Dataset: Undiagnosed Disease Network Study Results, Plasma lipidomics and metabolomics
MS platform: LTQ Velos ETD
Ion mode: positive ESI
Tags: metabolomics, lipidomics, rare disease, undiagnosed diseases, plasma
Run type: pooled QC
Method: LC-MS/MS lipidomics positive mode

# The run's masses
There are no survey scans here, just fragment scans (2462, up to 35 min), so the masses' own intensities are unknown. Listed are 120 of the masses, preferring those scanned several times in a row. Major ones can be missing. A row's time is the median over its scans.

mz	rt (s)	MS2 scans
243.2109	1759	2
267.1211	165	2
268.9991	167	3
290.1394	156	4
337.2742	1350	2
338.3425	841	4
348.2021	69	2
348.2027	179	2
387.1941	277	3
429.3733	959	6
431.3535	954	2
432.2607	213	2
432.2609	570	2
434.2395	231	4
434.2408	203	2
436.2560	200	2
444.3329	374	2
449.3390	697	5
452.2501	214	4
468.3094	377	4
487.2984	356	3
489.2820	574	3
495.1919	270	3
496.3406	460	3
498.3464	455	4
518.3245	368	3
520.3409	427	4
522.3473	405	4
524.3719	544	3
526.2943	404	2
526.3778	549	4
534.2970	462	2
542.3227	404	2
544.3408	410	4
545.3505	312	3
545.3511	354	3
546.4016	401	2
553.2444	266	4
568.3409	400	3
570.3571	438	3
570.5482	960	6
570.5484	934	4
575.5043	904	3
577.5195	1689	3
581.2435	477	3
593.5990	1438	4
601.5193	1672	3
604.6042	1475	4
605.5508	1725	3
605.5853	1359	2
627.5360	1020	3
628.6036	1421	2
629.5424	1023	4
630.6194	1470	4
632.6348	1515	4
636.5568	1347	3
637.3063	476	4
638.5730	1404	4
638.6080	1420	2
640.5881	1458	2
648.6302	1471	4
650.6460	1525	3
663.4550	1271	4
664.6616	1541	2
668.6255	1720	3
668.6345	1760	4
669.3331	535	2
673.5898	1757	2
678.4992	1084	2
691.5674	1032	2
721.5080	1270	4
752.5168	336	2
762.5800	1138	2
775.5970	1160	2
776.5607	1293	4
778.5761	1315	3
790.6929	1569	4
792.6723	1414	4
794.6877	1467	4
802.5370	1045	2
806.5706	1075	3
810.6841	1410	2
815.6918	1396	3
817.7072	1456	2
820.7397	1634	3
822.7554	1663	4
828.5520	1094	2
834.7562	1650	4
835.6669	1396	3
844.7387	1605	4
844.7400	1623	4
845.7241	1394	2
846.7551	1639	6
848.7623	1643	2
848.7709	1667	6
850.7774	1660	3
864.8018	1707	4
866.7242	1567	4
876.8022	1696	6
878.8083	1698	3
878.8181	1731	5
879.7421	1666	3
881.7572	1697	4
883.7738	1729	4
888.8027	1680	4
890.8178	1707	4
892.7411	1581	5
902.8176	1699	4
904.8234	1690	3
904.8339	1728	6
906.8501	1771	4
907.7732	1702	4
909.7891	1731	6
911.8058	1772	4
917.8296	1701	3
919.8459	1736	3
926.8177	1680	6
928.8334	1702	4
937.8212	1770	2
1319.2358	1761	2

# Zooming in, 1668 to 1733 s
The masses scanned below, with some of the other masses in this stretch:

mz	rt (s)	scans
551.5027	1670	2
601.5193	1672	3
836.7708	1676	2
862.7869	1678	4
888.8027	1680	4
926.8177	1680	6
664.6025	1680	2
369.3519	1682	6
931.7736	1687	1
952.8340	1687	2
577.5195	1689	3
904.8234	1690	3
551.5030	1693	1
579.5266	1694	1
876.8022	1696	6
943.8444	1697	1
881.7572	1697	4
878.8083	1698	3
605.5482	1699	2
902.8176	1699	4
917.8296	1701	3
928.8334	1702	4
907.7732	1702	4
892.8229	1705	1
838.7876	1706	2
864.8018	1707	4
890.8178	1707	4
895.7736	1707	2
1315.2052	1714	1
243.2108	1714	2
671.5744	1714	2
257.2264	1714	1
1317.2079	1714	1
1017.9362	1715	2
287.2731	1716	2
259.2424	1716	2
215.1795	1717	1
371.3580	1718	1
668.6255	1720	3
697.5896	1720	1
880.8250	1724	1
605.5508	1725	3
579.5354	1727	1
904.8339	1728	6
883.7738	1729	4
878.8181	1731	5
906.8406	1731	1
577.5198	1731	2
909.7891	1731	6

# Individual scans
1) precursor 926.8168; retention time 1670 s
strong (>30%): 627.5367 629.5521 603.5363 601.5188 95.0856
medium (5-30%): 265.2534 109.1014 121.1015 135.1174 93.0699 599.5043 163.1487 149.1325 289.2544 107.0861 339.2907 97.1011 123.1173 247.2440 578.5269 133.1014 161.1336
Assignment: [M+NH4]+ of TG 56:5, C59H104O6 (rule-based lipid annotation).
Assigned peaks:
  629.5521 C41H73O4+
  627.5367 C41H71O4+
  603.5363 C39H71O4+
  601.5188 C39H69O4+
  599.5043 C39H67O4+
  339.2907 C21H39O3+
  289.2544 C20H33O+
  265.2534 C18H33O+
  163.1487 C12H19+
  161.1336 C12H17+
  149.1325 C11H17+
  135.1174 C10H15+
  133.1014 C10H13+
  123.1173 C9H15+
  121.1015 C9H13+
  109.1014 C8H13+
  107.0861 C8H11+
  97.1011 C7H13+
  95.0856 C7H11+
  93.0699 C7H9+

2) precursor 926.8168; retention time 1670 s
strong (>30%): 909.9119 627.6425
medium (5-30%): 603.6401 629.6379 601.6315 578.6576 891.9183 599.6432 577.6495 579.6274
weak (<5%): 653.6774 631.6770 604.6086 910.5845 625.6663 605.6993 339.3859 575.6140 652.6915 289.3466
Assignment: Tentative composition C59H108NO6+.

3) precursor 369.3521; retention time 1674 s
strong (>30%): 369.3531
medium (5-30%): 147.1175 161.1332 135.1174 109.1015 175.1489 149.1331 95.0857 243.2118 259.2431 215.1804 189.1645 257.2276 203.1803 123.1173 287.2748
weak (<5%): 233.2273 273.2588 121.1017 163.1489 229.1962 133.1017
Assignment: Composition C27H45+; not identified further. (p = 1.00). Class: Steroids and steroid derivatives.
Assigned peaks:
  369.3531 C27H45+ precursor
  287.2748 C21H35+ loss of C6H10
  273.2588 C20H33+ loss of C7H12
  259.2431 C19H31+
  257.2276 C19H29+
  243.2118 C18H27+
  233.2273 C17H29+
  229.1962 C17H25+
  215.1804 C16H23+
  203.1803 C15H23+
  189.1645 C14H21+
  175.1489 C13H19+
  163.1489 C12H19+
  161.1332 C12H17+
  149.1331 C11H17+
  147.1175 C11H15+
  135.1174 C10H15+
  133.1017 C10H13+
  123.1173 C9H15+
  121.1017 C9H13+
  109.1015 C8H13+
  95.0857 C7H11+

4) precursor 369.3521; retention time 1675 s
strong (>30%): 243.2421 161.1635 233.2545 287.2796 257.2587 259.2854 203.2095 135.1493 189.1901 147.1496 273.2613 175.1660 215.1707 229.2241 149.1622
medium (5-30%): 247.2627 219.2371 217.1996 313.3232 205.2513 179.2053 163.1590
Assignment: Tentative composition C27H45+. This scan alone may not settle the call. Much of the strong signal is not assigned to this ion.

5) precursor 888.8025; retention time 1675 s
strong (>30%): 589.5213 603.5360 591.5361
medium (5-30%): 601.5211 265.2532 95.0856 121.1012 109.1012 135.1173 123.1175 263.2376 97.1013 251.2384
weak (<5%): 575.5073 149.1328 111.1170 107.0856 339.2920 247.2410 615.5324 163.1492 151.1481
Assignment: Level 3: TG 53:3 | C56H102O6 | [M+NH4]+.
Assigned peaks:
  603.5360 C39H71O4+
  601.5211 C39H69O4+
  591.5361 C38H71O4+
  589.5213 C38H69O4+
  575.5073 C37H67O4+
  265.2532 C18H33O+
  263.2376 C18H31O+
  251.2384 C17H31O+
  149.1328 C11H17+
  135.1173 C10H15+
  123.1175 C9H15+
  121.1012 C9H13+
  111.1170 C8H15+
  109.1012 C8H13+
  97.1013 C7H13+
  95.0856 C7H11+

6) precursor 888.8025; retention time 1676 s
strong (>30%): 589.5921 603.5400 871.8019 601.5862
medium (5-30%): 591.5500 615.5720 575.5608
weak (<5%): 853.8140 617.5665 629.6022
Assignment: Tentative composition C56H106NO6+. (p = 0.81).
Assigned peaks:
  871.8019 C56H105NO5+•
  615.5720 C41H75O3+
  589.5921 C40H77O2+

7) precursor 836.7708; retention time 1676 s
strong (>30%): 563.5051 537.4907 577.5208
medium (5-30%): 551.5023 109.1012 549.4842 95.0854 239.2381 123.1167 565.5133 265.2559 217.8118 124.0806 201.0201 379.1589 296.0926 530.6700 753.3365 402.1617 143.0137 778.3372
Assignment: triacylglycerol; TG 49:1; C52H98O6; [M+NH4]+.
Assigned peaks:
  577.5208 C37H69O4+
  563.5051 C36H67O4+
  551.5023 C35H67O4+
  537.4907 C34H65O4+
  239.2381 C16H31O+
  123.1167 C9H15+
  109.1012 C8H13+
  95.0854 C7H11+

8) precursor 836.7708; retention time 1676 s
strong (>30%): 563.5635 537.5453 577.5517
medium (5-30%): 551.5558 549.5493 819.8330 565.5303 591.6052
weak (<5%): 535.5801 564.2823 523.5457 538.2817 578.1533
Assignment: Tentative composition C52H102NO6+. This scan alone may not settle the call.

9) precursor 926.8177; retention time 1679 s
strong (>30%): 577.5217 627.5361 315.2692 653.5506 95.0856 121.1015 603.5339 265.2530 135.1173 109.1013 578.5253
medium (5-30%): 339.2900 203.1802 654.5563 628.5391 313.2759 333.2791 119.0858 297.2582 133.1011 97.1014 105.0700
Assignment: Level 3: TG 56:5 | C59H104O6 | [M+NH4]+.
Assigned peaks:
  653.5506 C43H73O4+
  627.5361 C41H71O4+
  603.5339 C39H71O4+
  577.5217 C37H69O4+
  339.2900 C21H39O3+
  333.2791 C22H37O2+
  315.2692 C22H35O+
  313.2759 C22H35N+•
  297.2582 C22H33+
  265.2530 C18H33O+
  203.1802 C15H23+
  135.1173 C10H15+
  133.1011 C10H13+
  121.1015 C9H13+
  119.0858 C9H11+
  109.1013 C8H13+
  105.0700 C8H9+
  97.1014 C7H13+
  95.0856 C7H11+

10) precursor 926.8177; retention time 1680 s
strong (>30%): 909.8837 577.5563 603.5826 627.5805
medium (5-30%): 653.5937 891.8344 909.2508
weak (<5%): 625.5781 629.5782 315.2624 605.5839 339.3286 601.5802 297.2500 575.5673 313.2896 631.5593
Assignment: Tentative composition C59H108NO6+.

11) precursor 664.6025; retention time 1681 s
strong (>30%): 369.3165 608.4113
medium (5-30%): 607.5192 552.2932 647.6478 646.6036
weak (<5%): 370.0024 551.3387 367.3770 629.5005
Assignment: Tentatively the lipid CE 18:3 (C45H74O2, [M+NH4]+). This scan alone may not settle the call. (p = 0.67).
Assigned peaks:
  369.3165 C26H41O+

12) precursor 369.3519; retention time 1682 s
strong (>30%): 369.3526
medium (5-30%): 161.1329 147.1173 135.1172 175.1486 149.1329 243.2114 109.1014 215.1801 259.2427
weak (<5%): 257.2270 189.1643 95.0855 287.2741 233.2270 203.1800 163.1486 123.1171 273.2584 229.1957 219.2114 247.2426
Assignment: Composition C27H45+; not identified further. (p = 1.00). Class: Steroids and steroid derivatives.
Assigned peaks:
  369.3526 C27H45+ precursor
  287.2741 C21H35+ loss of C6H10
  273.2584 C20H33+ loss of C7H12
  259.2427 C19H31+
  257.2270 C19H29+
  247.2426 C18H31+
  243.2114 C18H27+
  233.2270 C17H29+
  229.1957 C17H25+
  219.2114 C16H27+
  215.1801 C16H23+
  203.1800 C15H23+
  189.1643 C14H21+
  175.1486 C13H19+
  163.1486 C12H19+
  161.1329 C12H17+
  149.1329 C11H17+
  147.1173 C11H15+
  135.1172 C10H15+
  123.1171 C9H15+
  109.1014 C8H13+
  95.0855 C7H11+

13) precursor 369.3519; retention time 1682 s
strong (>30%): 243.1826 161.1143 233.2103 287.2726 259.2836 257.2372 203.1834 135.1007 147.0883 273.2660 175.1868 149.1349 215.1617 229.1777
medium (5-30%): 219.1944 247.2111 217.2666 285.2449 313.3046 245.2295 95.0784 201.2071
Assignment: Tentative composition C27H45+. This scan alone may not settle the call. Much of the strong signal is not assigned to this ion.

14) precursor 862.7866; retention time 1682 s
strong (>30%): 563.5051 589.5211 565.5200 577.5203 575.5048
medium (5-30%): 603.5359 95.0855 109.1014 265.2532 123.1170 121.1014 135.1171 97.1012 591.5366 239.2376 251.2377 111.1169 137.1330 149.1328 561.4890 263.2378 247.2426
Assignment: Level 3: TG 51:2 | C54H100O6 | [M+NH4]+. Only the total of carbons and double bonds is known.
Assigned peaks:
  603.5359 C39H71O4+
  591.5366 C38H71O4+
  589.5211 C38H69O4+
  577.5203 C37H69O4+
  575.5048 C37H67O4+
  565.5200 C36H69O4+
  563.5051 C36H67O4+
  561.4890 C36H65O4+
  265.2532 C18H33O+
  263.2378 C18H31O+
  251.2377 C17H31O+
  247.2426 C18H31+
  239.2376 C16H31O+
  149.1328 C11H17+
  137.1330 C10H17+
  135.1171 C10H15+
  123.1170 C9H15+
  121.1014 C9H13+
  111.1169 C8H15+
  109.1014 C8H13+
  97.1012 C7H13+
  95.0855 C7H11+

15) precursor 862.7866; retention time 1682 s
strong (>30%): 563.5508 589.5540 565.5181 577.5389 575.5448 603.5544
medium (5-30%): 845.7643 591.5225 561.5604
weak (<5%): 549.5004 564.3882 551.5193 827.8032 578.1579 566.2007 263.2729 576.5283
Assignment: Tentative composition C54H104NO6+.

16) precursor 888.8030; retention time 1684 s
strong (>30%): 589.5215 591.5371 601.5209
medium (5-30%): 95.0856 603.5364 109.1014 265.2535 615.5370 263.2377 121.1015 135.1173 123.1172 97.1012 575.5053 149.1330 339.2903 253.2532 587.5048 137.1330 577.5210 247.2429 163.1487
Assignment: triacylglycerol; TG 53:3; C56H102O6; [M+NH4]+.
Assigned peaks:
  615.5370 C40H71O4+
  603.5364 C39H71O4+
  601.5209 C39H69O4+
  591.5371 C38H71O4+
  589.5215 C38H69O4+
  587.5048 C38H67O4+
  577.5210 C37H69O4+
  575.5053 C37H67O4+
  339.2903 C21H39O3+
  265.2535 C18H33O+
  263.2377 C18H31O+
  253.2532 C17H33O+
  247.2429 C18H31+
  163.1487 C12H19+
  149.1330 C11H17+
  137.1330 C10H17+
  135.1173 C10H15+
  123.1172 C9H15+
  121.1015 C9H13+
  109.1014 C8H13+
  97.1012 C7H13+
  95.0856 C7H11+

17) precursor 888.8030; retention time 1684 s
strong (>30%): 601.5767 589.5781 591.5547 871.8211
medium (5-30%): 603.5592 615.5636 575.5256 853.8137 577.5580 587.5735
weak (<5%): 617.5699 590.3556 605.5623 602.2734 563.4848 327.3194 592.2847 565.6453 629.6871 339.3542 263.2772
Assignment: Tentative composition C56H106NO6+. (p = 0.68).
Assigned peaks:
  603.5592 C36H75O6+
  601.5767 C37H77O5+
  577.5580 C38H73O3+
  575.5256 C34H71O6+

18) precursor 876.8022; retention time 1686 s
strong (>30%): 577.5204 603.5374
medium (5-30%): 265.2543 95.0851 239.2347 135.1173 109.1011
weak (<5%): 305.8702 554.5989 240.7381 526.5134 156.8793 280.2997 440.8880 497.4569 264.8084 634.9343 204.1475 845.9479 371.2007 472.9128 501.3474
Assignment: Lipid: TG 52:2 (C55H102O6, [M+NH4]+).
Assigned peaks:
  603.5374 C39H71O4+
  577.5204 C37H69O4+
  265.2543 C18H33O+
  135.1173 C10H15+
  109.1011 C8H13+
  95.0851 C7H11+

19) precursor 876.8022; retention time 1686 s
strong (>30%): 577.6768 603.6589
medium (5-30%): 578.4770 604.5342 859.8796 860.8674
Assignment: Composition C55H106NO6+; not identified further. This scan alone may not settle the call.

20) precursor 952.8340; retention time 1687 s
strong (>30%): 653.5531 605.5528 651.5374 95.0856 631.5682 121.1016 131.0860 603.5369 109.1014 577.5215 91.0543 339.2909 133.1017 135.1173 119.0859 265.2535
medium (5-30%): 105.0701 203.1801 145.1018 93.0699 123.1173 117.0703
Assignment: Composition C61H110NO6+; not identified further. (p = 1.00). Class: Glycerolipids.
Assigned peaks:
  653.5531 C43H73O4+
  651.5374 C43H71O4+
  631.5682 C41H75O4+
  605.5528 C39H73O4+
  603.5369 C39H71O4+
  577.5215 C37H69O4+
  339.2909 C21H39O3+
  265.2535 C18H33O+
  203.1801 C15H23+
  145.1018 C11H13+
  135.1173 C10H15+
  133.1017 C10H13+
  131.0860 C10H11+
  123.1173 C9H15+
  121.1016 C9H13+
  119.0859 C9H11+
  117.0703 C9H9+
  109.1014 C8H13+
  105.0701 C8H9+
  95.0856 C7H11+
  93.0699 C7H9+
  91.0543 C7H7+

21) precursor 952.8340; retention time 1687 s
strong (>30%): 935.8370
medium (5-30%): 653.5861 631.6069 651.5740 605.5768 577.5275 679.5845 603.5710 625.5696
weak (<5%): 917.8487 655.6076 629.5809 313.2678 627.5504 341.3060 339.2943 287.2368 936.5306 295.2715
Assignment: Composition C61H110NO6+; not identified further. This scan alone may not settle the call.

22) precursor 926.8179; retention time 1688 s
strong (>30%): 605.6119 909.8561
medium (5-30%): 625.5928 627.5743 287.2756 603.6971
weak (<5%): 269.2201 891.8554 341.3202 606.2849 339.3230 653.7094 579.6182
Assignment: Tentative composition C59H108NO6+. (p = 0.82).
Assigned peaks:
  627.5743 C42H75O3+
  625.5928 C43H77O2+

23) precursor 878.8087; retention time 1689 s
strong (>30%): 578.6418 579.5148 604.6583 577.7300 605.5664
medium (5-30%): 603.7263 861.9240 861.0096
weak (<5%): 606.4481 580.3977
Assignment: Tentative composition C55H106NO6+. What was isolated is the M+2 isotope of that ion.

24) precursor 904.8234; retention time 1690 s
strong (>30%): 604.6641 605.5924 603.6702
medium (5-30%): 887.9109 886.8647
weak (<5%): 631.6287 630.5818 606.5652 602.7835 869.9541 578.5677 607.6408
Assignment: Composition C57H108NO6+; not identified further. What was isolated is the M+2 isotope of that ion.

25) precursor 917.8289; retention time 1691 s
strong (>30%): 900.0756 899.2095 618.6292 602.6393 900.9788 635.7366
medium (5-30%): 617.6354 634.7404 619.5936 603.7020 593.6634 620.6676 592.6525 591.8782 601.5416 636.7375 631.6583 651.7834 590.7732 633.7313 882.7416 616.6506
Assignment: Tentative composition C57H109N2O6+. This ion alone may not settle the call.

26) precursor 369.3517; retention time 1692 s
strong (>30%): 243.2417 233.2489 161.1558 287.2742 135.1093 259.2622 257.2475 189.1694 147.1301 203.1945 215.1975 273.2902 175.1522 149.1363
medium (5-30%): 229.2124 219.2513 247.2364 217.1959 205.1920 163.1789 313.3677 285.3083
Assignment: Tentative composition C27H45+. This scan alone may not settle the call. Much of the strong signal is not assigned to this ion.

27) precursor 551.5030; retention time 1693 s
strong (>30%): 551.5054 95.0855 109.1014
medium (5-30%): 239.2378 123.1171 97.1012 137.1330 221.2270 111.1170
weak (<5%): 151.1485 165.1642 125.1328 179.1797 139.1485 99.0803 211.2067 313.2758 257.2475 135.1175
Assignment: Composition C35H67O4+; not identified further. (p = 1.00). Class: Glycerolipids.
Assigned peaks:
  551.5054 C35H67O4+ precursor
  239.2378 C16H31O+
  221.2270 C16H29+
  165.1642 C12H21+
  151.1485 C11H19+
  137.1330 C10H17+
  125.1328 C9H17+
  123.1171 C9H15+
  111.1170 C8H15+
  109.1014 C8H13+
  97.1012 C7H13+
  95.0855 C7H11+

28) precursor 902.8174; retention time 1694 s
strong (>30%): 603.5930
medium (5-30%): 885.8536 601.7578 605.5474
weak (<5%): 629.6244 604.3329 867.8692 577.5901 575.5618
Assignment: Tentative composition C57H108NO6+. This scan alone may not settle the call.

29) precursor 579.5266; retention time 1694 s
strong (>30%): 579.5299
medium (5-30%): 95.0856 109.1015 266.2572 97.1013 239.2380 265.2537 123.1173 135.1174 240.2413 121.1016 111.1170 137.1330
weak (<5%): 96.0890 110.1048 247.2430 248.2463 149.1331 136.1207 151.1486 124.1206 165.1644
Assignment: Fragments with one fitting formula: 165.1644 C12H21+, 151.1486 C11H19+, 149.1331 C11H17+, 137.1330 C10H17+, 135.1174 C10H15+, 123.1173 C9H15+, 121.1016 C9H13+, 111.1170 C8H15+, 109.1015 C8H13+, 97.1013 C7H13+, 95.0856 C7H11+.

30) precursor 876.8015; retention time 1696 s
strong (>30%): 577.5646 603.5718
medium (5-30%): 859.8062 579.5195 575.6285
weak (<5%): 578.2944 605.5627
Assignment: Composition C55H106NO6+; not identified further. This scan alone may not settle the call.

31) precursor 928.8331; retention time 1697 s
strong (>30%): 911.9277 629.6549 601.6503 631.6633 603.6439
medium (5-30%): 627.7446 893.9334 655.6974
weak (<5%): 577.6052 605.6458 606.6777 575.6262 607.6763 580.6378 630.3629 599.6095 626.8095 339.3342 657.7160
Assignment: Tentative composition C59H110NO6+.

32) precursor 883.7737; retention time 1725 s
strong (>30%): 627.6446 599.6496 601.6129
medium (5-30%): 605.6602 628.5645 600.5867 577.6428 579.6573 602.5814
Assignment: C55H104NaO6+; most likely C55H104O6 as [M+Na]+. No structure assigned. (p = 0.92). Class: Glycerolipids. This scan alone may not settle the call.
Assigned peaks:
  605.6602 C42H85O+

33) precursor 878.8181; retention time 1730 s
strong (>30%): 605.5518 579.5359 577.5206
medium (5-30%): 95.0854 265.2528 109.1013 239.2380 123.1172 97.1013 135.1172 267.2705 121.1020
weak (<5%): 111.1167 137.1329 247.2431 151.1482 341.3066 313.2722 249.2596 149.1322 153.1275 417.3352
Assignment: Comes out with scan 32, and together they fit one molecule, C55H104O6, as [M+Na]+ there and [M+NH4]+ here. triacylglycerol; TG 52:1; C55H104O6; [M+NH4]+.
Assigned peaks:
  605.5518 C39H73O4+
  579.5359 C37H71O4+
  577.5206 C37H69O4+
  265.2528 C18H33O+
  239.2380 C16H31O+
  137.1329 C10H17+
  135.1172 C10H15+
  123.1172 C9H15+
  121.1020 C9H13+
  111.1167 C8H15+
  109.1013 C8H13+
  97.1013 C7H13+
  95.0854 C7H11+

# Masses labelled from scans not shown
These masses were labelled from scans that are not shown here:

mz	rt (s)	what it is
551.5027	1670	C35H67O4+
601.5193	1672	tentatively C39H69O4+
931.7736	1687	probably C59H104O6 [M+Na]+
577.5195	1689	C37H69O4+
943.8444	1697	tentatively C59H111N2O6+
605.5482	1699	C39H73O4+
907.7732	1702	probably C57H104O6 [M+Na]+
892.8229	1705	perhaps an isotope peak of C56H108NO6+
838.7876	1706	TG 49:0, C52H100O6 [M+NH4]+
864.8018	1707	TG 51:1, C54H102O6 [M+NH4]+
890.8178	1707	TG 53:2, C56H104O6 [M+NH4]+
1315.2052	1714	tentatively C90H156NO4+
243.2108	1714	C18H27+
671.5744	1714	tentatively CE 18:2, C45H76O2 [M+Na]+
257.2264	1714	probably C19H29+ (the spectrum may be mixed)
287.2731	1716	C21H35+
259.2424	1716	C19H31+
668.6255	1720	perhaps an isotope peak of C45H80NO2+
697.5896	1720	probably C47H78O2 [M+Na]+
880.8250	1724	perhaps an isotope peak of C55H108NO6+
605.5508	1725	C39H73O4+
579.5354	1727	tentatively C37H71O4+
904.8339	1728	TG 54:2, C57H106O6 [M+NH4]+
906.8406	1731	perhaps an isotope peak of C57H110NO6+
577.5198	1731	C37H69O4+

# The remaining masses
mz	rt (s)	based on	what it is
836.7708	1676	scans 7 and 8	TG 49:1, C52H98O6 [M+NH4]+
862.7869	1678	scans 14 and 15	TG 51:2, C54H100O6 [M+NH4]+
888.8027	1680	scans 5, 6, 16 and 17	TG 53:3, C56H102O6 [M+NH4]+
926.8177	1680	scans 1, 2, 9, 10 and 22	TG 56:5, C59H104O6 [M+NH4]+
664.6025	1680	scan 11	tentatively CE 18:3, C45H74O2 [M+NH4]+
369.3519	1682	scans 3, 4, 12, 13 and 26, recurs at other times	C27H45+ (perhaps background, or a peak's tail)
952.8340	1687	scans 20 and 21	C61H110NO6+
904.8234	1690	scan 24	perhaps an isotope peak of C57H108NO6+
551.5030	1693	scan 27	C35H67O4+
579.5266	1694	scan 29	no label
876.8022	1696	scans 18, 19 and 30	TG 52:2, C55H102O6 [M+NH4]+
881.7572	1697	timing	probably [M+Na]+ of the molecule that gives 876.8022 (TG 52:2)
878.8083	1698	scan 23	perhaps an isotope peak of C55H106NO6+
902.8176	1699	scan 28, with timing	probably [M+NH4]+ of the molecule that gives 907.7732 (C57H104O6)
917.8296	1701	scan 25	tentatively C57H109N2O6+
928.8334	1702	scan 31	tentatively C59H110NO6+
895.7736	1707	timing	probably [M+Na]+ of the molecule that gives 890.8178 (TG 53:2)
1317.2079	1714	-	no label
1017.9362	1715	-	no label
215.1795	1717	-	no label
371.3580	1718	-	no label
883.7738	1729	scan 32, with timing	probably [M+Na]+ of the molecule that gives 878.8181 (TG 52:1)
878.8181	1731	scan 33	TG 52:1, C55H104O6 [M+NH4]+
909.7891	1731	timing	probably [M+Na]+ of the molecule that gives 904.8339 (TG 54:2)

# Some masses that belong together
- At 1696 s, 2 masses probably come from one molecule, TG 52:2 (C55H102O6): 876.8022 [M+NH4]+ and 881.7572 [M+Na]+.
- At 1702 s, 2 masses probably come from one molecule, C57H104O6: 907.7732 [M+Na]+ and 902.8176 [M+NH4]+.
- At 1707 s, 2 masses probably come from one molecule, TG 53:2 (C56H104O6): 890.8178 [M+NH4]+ and 895.7736 [M+Na]+.
- At 1728 s, 2 masses probably come from one molecule, TG 54:2 (C57H106O6): 904.8339 [M+NH4]+ and 909.7891 [M+Na]+.
- At 1731 s, 2 masses probably come from one molecule, TG 52:1 (C55H104O6): 878.8181 [M+NH4]+ and 883.7738 [M+Na]+.